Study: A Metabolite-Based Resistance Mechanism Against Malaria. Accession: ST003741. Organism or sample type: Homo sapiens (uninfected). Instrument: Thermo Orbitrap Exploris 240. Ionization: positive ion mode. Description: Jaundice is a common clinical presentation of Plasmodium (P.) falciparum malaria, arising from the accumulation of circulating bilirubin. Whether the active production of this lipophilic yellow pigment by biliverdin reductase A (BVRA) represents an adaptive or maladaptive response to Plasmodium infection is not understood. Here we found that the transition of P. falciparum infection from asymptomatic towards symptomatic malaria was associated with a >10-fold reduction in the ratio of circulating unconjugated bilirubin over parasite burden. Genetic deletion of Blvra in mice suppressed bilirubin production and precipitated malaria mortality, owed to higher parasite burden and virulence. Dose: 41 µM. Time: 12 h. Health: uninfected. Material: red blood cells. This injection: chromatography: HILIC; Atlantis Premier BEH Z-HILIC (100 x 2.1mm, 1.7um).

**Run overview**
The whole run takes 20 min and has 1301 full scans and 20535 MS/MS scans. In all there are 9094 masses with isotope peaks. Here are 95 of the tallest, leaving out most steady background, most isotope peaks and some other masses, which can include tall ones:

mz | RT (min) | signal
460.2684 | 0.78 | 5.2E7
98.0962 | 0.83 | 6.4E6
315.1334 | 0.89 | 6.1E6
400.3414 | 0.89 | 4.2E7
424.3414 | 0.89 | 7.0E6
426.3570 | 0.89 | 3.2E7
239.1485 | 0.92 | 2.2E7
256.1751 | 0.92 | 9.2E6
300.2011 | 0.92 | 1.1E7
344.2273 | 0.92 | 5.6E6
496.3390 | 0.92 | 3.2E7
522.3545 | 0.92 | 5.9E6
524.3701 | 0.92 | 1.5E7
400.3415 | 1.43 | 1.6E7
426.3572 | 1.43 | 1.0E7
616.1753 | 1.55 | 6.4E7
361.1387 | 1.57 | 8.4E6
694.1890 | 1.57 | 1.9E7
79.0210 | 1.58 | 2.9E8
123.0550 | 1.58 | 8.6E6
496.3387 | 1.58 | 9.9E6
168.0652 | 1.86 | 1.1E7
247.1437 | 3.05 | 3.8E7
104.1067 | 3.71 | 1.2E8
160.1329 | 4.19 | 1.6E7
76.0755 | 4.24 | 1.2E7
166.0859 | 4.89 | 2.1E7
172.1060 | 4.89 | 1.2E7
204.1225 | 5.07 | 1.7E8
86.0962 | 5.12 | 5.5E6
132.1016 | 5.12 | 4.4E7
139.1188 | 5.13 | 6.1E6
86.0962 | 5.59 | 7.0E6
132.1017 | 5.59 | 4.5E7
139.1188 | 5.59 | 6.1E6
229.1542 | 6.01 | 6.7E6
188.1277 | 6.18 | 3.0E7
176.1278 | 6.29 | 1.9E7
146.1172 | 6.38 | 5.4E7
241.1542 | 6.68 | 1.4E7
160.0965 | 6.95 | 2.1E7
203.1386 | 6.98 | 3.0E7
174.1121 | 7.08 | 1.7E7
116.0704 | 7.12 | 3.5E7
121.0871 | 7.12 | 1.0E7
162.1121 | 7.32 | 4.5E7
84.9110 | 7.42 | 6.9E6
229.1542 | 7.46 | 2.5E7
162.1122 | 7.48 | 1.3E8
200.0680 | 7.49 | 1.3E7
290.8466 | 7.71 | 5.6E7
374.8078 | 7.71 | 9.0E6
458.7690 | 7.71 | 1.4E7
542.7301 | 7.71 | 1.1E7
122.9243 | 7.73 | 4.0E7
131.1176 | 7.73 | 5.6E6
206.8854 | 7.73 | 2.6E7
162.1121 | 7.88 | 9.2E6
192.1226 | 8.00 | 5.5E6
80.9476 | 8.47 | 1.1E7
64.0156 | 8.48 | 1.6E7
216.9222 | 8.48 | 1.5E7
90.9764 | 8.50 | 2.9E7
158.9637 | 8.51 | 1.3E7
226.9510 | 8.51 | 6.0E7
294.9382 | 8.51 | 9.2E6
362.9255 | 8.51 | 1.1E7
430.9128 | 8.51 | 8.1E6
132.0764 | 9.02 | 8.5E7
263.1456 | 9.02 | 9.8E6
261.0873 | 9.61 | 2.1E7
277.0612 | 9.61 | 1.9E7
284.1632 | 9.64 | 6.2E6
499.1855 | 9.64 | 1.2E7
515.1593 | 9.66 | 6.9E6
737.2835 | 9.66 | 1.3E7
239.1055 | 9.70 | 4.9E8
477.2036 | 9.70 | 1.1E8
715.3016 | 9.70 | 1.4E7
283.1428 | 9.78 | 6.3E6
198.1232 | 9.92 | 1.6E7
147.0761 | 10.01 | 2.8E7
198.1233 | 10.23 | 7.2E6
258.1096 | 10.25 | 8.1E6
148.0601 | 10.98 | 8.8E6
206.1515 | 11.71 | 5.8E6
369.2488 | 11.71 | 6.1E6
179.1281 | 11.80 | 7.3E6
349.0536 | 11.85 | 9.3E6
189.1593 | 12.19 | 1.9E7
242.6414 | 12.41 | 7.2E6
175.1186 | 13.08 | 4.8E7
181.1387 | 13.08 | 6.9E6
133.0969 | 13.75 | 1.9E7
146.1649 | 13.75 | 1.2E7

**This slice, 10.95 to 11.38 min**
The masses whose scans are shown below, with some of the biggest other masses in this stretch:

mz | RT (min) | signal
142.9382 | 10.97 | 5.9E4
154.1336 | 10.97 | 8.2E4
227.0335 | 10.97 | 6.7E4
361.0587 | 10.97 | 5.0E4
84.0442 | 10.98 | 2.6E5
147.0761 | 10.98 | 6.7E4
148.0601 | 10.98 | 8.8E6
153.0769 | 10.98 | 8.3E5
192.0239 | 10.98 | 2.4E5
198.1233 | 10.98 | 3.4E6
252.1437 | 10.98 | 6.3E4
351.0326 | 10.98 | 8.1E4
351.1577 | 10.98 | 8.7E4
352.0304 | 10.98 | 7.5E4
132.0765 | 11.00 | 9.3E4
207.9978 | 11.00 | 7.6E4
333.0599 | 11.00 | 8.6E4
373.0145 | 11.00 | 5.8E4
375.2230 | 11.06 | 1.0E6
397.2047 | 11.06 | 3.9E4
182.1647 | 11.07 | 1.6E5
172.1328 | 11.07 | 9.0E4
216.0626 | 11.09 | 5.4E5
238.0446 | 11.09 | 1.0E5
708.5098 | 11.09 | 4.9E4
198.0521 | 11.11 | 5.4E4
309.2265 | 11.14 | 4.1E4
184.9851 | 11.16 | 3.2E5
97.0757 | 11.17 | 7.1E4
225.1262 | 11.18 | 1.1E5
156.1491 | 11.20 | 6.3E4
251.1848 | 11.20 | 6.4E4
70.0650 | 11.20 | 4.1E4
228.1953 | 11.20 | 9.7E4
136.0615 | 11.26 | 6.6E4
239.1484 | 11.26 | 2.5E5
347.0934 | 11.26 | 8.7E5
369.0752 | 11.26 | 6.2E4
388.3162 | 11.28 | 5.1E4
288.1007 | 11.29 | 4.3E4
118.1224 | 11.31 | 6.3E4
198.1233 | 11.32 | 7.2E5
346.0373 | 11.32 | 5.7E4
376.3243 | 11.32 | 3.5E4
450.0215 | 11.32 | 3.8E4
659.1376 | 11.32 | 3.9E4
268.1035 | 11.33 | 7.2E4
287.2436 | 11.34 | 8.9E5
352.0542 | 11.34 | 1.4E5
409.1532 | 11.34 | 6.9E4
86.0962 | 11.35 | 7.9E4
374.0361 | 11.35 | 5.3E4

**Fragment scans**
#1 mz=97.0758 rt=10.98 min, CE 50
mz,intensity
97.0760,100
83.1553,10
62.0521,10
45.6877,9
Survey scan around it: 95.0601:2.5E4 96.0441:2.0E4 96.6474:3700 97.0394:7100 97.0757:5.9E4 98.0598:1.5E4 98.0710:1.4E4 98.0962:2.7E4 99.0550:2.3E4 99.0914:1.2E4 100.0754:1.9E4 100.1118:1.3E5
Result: Composition C5H9N2+; not identified further. This scan alone may not settle the call.

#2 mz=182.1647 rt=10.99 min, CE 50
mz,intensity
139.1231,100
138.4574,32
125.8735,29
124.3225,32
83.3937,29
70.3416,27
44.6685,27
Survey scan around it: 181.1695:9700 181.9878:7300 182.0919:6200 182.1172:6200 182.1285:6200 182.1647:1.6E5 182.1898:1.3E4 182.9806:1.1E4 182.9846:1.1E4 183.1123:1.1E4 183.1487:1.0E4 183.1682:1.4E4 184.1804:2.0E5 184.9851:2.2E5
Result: Composition C10H20N3+; not identified further. This scan alone may not settle the call. Some main peaks are unassigned, so the spectrum may be mixed.

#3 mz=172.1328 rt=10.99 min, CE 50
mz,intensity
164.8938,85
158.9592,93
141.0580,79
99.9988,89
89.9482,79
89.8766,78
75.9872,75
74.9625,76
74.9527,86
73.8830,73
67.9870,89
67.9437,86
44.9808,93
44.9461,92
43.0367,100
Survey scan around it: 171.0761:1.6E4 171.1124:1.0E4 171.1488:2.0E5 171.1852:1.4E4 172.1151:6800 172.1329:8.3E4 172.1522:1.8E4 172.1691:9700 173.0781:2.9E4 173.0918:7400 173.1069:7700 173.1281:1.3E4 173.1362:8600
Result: Tentative composition C9H18NO2+. Some main peaks are unassigned, so the spectrum may be mixed.

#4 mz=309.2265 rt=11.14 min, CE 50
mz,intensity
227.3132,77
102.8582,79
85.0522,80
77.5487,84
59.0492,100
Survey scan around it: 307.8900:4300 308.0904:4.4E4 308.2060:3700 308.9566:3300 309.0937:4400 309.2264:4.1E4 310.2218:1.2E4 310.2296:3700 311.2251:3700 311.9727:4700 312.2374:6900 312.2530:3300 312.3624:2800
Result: Tentative composition C15H33O6+. Some main peaks are unassigned, so the spectrum may be mixed.

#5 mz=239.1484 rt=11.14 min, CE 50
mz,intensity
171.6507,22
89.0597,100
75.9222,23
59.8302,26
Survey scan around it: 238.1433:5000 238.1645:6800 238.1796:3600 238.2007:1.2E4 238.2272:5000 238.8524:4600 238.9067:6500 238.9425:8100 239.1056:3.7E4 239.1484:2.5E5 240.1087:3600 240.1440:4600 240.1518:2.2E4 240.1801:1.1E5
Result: Composition C10H23O6+; not identified further. This scan alone may not settle the call.
Peak assignments: 89.0597: C4H9O2+ (C6H14O4 lost)
Structure candidates for C10H22O6 [M+H]+, most likely first: pentaethylene glycol, OCCOCCOCCOCCOCCO, p=27% | other, p=73%

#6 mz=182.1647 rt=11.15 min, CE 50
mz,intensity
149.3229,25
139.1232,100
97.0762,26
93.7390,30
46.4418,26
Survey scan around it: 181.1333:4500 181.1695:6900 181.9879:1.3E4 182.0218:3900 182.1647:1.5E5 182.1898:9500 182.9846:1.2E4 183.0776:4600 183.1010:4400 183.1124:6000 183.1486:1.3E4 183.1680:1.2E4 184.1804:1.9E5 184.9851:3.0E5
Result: Composition C10H20N3+; not identified further.
Peak assignments: 97.0762: C5H9N2+ (C5H11N lost) | 139.1232: C8H15N2+ (C2H5N lost)

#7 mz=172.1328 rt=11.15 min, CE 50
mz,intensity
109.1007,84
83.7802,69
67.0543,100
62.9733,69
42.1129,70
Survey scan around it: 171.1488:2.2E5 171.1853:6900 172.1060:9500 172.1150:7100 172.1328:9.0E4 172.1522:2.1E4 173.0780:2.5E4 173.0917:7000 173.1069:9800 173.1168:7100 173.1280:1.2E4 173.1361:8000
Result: Composition C9H18NO2+; not identified further. Some main peaks are unassigned, so the spectrum may be mixed.

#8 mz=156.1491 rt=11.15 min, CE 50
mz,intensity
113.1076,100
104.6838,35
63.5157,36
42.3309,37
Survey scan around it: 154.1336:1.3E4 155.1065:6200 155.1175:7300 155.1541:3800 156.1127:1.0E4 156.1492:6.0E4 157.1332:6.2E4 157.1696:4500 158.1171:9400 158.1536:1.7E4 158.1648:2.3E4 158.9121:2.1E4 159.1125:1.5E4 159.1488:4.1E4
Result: Composition C8H18N3+; not identified further. This scan alone may not settle the call. Some main peaks are unassigned, so the spectrum may be mixed.

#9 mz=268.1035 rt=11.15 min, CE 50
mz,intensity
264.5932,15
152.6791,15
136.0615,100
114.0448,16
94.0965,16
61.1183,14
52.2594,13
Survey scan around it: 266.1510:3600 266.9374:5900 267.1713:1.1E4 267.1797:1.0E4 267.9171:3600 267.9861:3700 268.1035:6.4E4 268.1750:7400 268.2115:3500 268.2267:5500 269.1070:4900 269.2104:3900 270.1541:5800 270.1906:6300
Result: Composition C10H14N5O4+; not identified further.
Peak assignments: 136.0615: C5H6N5+ (C5H8O4 lost)
Structure candidates for C10H13N5O4 [M+H]+, most likely first: 2-(hydroxymethyl)-5-(2-imino-1H-purin-9-yl)oxolane-3,4-diol, N=c1nc2c(c[nH]1)ncn2C1OC(CO)C(O)C1O, p=16% | Adenosine, Nc1ncnc2c1ncn2C1OC(CO)C(O)C1O, p=6% | Nc1nncc2c1ncn2C1OC(CO)C(O)C1O, p=4% | 2-(6-aminopurin-9-yl)oxane-3,4,5-triol, Nc1ncnc2c1ncn2C1OCC(O)C(O)C1O, p=4% | other, p=70%

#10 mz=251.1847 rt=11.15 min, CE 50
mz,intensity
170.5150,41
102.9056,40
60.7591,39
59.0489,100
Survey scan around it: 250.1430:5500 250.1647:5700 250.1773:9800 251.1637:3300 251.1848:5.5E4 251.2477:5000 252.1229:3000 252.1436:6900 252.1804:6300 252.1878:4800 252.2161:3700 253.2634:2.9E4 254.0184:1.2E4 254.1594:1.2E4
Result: Composition C12H27O5+; not identified further. This scan alone may not settle the call. Some main peaks are unassigned, so the spectrum may be mixed.

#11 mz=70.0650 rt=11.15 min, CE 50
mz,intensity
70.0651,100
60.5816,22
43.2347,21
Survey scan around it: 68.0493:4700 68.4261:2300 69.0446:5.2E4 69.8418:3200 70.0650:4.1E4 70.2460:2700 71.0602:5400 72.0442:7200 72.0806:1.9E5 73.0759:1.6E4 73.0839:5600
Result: Composition C4H8N+; not identified further. Possibly formed in the source.

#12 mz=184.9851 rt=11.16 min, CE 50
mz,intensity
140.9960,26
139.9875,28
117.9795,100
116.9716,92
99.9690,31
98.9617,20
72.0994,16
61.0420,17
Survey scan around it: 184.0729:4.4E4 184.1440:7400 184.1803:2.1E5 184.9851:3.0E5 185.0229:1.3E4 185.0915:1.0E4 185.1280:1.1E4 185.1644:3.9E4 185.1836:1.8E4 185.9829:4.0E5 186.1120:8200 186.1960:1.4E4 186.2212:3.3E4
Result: Likely inorganic or metal-containing ion.

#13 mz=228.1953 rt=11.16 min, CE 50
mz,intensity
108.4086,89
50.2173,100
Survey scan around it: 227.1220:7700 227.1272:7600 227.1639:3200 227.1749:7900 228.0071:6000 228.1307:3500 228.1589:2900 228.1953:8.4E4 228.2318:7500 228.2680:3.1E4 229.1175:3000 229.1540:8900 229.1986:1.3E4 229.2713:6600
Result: Composition C13H26NO2+; not identified further. This scan alone may not settle the call. Some main peaks are unassigned, so the spectrum may be mixed.

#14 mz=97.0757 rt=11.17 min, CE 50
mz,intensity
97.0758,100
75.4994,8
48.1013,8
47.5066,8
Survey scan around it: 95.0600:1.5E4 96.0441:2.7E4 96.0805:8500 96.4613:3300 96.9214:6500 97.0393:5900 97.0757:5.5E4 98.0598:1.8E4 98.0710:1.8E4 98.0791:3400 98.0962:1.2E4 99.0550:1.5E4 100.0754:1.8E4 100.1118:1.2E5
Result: Composition C5H9N2+; not identified further. This scan alone may not settle the call.

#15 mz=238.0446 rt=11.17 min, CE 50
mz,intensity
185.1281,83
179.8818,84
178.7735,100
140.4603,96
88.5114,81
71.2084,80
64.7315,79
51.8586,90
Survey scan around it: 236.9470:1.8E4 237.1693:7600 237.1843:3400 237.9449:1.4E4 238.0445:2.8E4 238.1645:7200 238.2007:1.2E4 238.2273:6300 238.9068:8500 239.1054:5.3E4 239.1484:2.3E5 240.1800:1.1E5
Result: Tentative composition C5H14NNaO6P+. This scan alone may not settle the call. Some main peaks are unassigned, so the spectrum may be mixed. The spectrum may be mixed.

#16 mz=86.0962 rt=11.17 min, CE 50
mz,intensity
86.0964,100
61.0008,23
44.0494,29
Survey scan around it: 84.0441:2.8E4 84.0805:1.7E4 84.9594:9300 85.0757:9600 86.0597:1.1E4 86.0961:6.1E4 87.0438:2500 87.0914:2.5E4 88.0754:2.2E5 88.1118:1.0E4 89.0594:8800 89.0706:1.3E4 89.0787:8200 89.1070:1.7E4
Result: Ion C5H12N+, likely [M+H]+ of C5H11N; structure open. This scan alone may not settle the call.
Peak assignments: 44.0494: C2H6N+ (C3H6 lost) | 86.0964: precursor
Structure candidates, most likely first: Piperidine, C1CCNCC1 as [M+H]+, p=28% | 4-aminopentan-2-ol, CC(N)CC(C)O as [M+H-H2O]+, p=5% | 3-methylbutan-1-imine, CC(C)CC=N as [M+H]+, p=3% | other, p=64%

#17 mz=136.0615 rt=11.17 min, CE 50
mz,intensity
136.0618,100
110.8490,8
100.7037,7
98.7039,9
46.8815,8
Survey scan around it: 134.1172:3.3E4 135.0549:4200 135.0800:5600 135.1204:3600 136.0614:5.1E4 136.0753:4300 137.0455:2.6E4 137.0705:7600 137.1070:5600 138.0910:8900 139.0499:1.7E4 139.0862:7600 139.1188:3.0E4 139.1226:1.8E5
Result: Tentative composition C5H6N5+. This scan alone may not settle the call.

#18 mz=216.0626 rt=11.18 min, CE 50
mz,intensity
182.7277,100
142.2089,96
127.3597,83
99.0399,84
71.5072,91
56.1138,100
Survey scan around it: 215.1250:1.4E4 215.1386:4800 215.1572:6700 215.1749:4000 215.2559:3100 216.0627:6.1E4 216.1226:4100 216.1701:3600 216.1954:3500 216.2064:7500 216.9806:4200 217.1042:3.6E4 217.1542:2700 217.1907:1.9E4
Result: Tentative composition C5H15NO6P+. This scan alone may not settle the call. Some main peaks are unassigned, so the spectrum may be mixed.

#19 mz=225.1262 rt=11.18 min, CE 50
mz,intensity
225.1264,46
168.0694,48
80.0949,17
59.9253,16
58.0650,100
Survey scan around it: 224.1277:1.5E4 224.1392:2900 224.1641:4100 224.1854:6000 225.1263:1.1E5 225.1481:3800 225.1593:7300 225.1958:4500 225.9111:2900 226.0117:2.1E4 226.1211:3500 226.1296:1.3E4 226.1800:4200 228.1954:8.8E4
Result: Tentative composition C8H21N2O3S+.
Peak assignments: 58.0650: C3H8N+ (C5H13NO3S lost) | 168.0694: C5H14NO3S+ (C3H7N lost) | 225.1264: precursor

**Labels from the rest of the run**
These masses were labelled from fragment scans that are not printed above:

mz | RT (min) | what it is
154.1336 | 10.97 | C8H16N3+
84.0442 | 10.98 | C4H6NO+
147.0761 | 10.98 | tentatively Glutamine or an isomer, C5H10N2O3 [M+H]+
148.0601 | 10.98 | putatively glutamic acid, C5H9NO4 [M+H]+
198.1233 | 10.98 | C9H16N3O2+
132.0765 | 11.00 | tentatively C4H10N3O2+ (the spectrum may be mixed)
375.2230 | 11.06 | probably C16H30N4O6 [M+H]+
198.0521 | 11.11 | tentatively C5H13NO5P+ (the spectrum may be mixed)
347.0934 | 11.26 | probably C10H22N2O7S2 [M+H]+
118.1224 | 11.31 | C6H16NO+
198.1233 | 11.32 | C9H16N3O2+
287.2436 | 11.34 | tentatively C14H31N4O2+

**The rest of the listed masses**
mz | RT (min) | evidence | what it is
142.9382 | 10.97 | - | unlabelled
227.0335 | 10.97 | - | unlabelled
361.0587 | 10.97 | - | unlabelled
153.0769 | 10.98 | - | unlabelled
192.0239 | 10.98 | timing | probably [M+2Na-H]+ of the molecule that gives 148.0601 (putatively glutamic acid)
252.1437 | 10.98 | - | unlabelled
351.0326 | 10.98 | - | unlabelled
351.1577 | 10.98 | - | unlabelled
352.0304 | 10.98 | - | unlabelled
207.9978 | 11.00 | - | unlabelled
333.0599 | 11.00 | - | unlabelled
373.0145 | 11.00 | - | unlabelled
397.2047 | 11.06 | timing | probably [M+Na]+ of the molecule that gives 375.2230 (C16H30N4O6)
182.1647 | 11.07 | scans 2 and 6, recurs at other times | probably C10H20N3+ (the spectrum may be mixed) (perhaps background, or a peak's tail)
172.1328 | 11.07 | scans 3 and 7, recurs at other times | tentatively C9H18NO2+ (the spectrum may be mixed) (perhaps background, or a peak's tail)
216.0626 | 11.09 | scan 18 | tentatively C5H15NO6P+ (the spectrum may be mixed)
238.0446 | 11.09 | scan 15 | tentatively C5H14NNaO6P+ (the spectrum may be mixed)
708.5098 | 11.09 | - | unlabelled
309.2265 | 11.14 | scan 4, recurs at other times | tentatively C15H33O6+ (the spectrum may be mixed) (perhaps background, or a peak's tail)
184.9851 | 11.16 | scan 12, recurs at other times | probably an inorganic or metal-containing ion (perhaps background, or a peak's tail)
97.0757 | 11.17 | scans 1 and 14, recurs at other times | probably C5H9N2+ (perhaps background, or a peak's tail)
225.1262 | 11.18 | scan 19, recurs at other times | tentatively C8H21N2O3S+ (perhaps background, or a peak's tail)
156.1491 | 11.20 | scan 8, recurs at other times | probably C8H18N3+ (the spectrum may be mixed) (perhaps background, or a peak's tail)
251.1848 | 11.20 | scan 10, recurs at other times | probably C12H27O5+ (the spectrum may be mixed) (perhaps background, or a peak's tail)
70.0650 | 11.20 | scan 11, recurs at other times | probably C4H8N+ (perhaps background, or a peak's tail)
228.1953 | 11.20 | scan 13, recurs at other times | probably C13H26NO2+ (the spectrum may be mixed) (perhaps background, or a peak's tail)
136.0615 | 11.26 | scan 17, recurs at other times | tentatively C5H6N5+ (perhaps background, or a peak's tail)
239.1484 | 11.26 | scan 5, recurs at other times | probably C10H23O6+ (perhaps background, or a peak's tail)
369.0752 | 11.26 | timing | probably [M+Na]+ of the molecule that gives 347.0934 (C10H22N2O7S2)
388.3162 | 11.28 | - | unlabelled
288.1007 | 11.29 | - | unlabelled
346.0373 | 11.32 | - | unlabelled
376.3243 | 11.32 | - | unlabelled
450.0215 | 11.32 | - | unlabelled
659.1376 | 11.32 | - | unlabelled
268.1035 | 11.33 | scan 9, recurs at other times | C10H14N5O4+ (perhaps background, or a peak's tail)
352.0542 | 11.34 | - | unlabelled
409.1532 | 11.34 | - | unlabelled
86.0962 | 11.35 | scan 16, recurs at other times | probably C5H11N [M+H]+ (perhaps background, or a peak's tail)
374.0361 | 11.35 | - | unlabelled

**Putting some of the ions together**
- At 10.98 min, 2 masses probably come from one molecule, putatively glutamic acid (C5H9NO4): 148.0601 [M+H]+ and 192.0239 [M+2Na-H]+.
- At 11.06 min, 2 masses probably come from one molecule, C16H30N4O6: 375.2230 [M+H]+ and 397.2047 [M+Na]+.
- At 11.26 min, 2 masses probably come from one molecule, C10H22N2O7S2: 347.0934 [M+H]+ and 369.0752 [M+Na]+.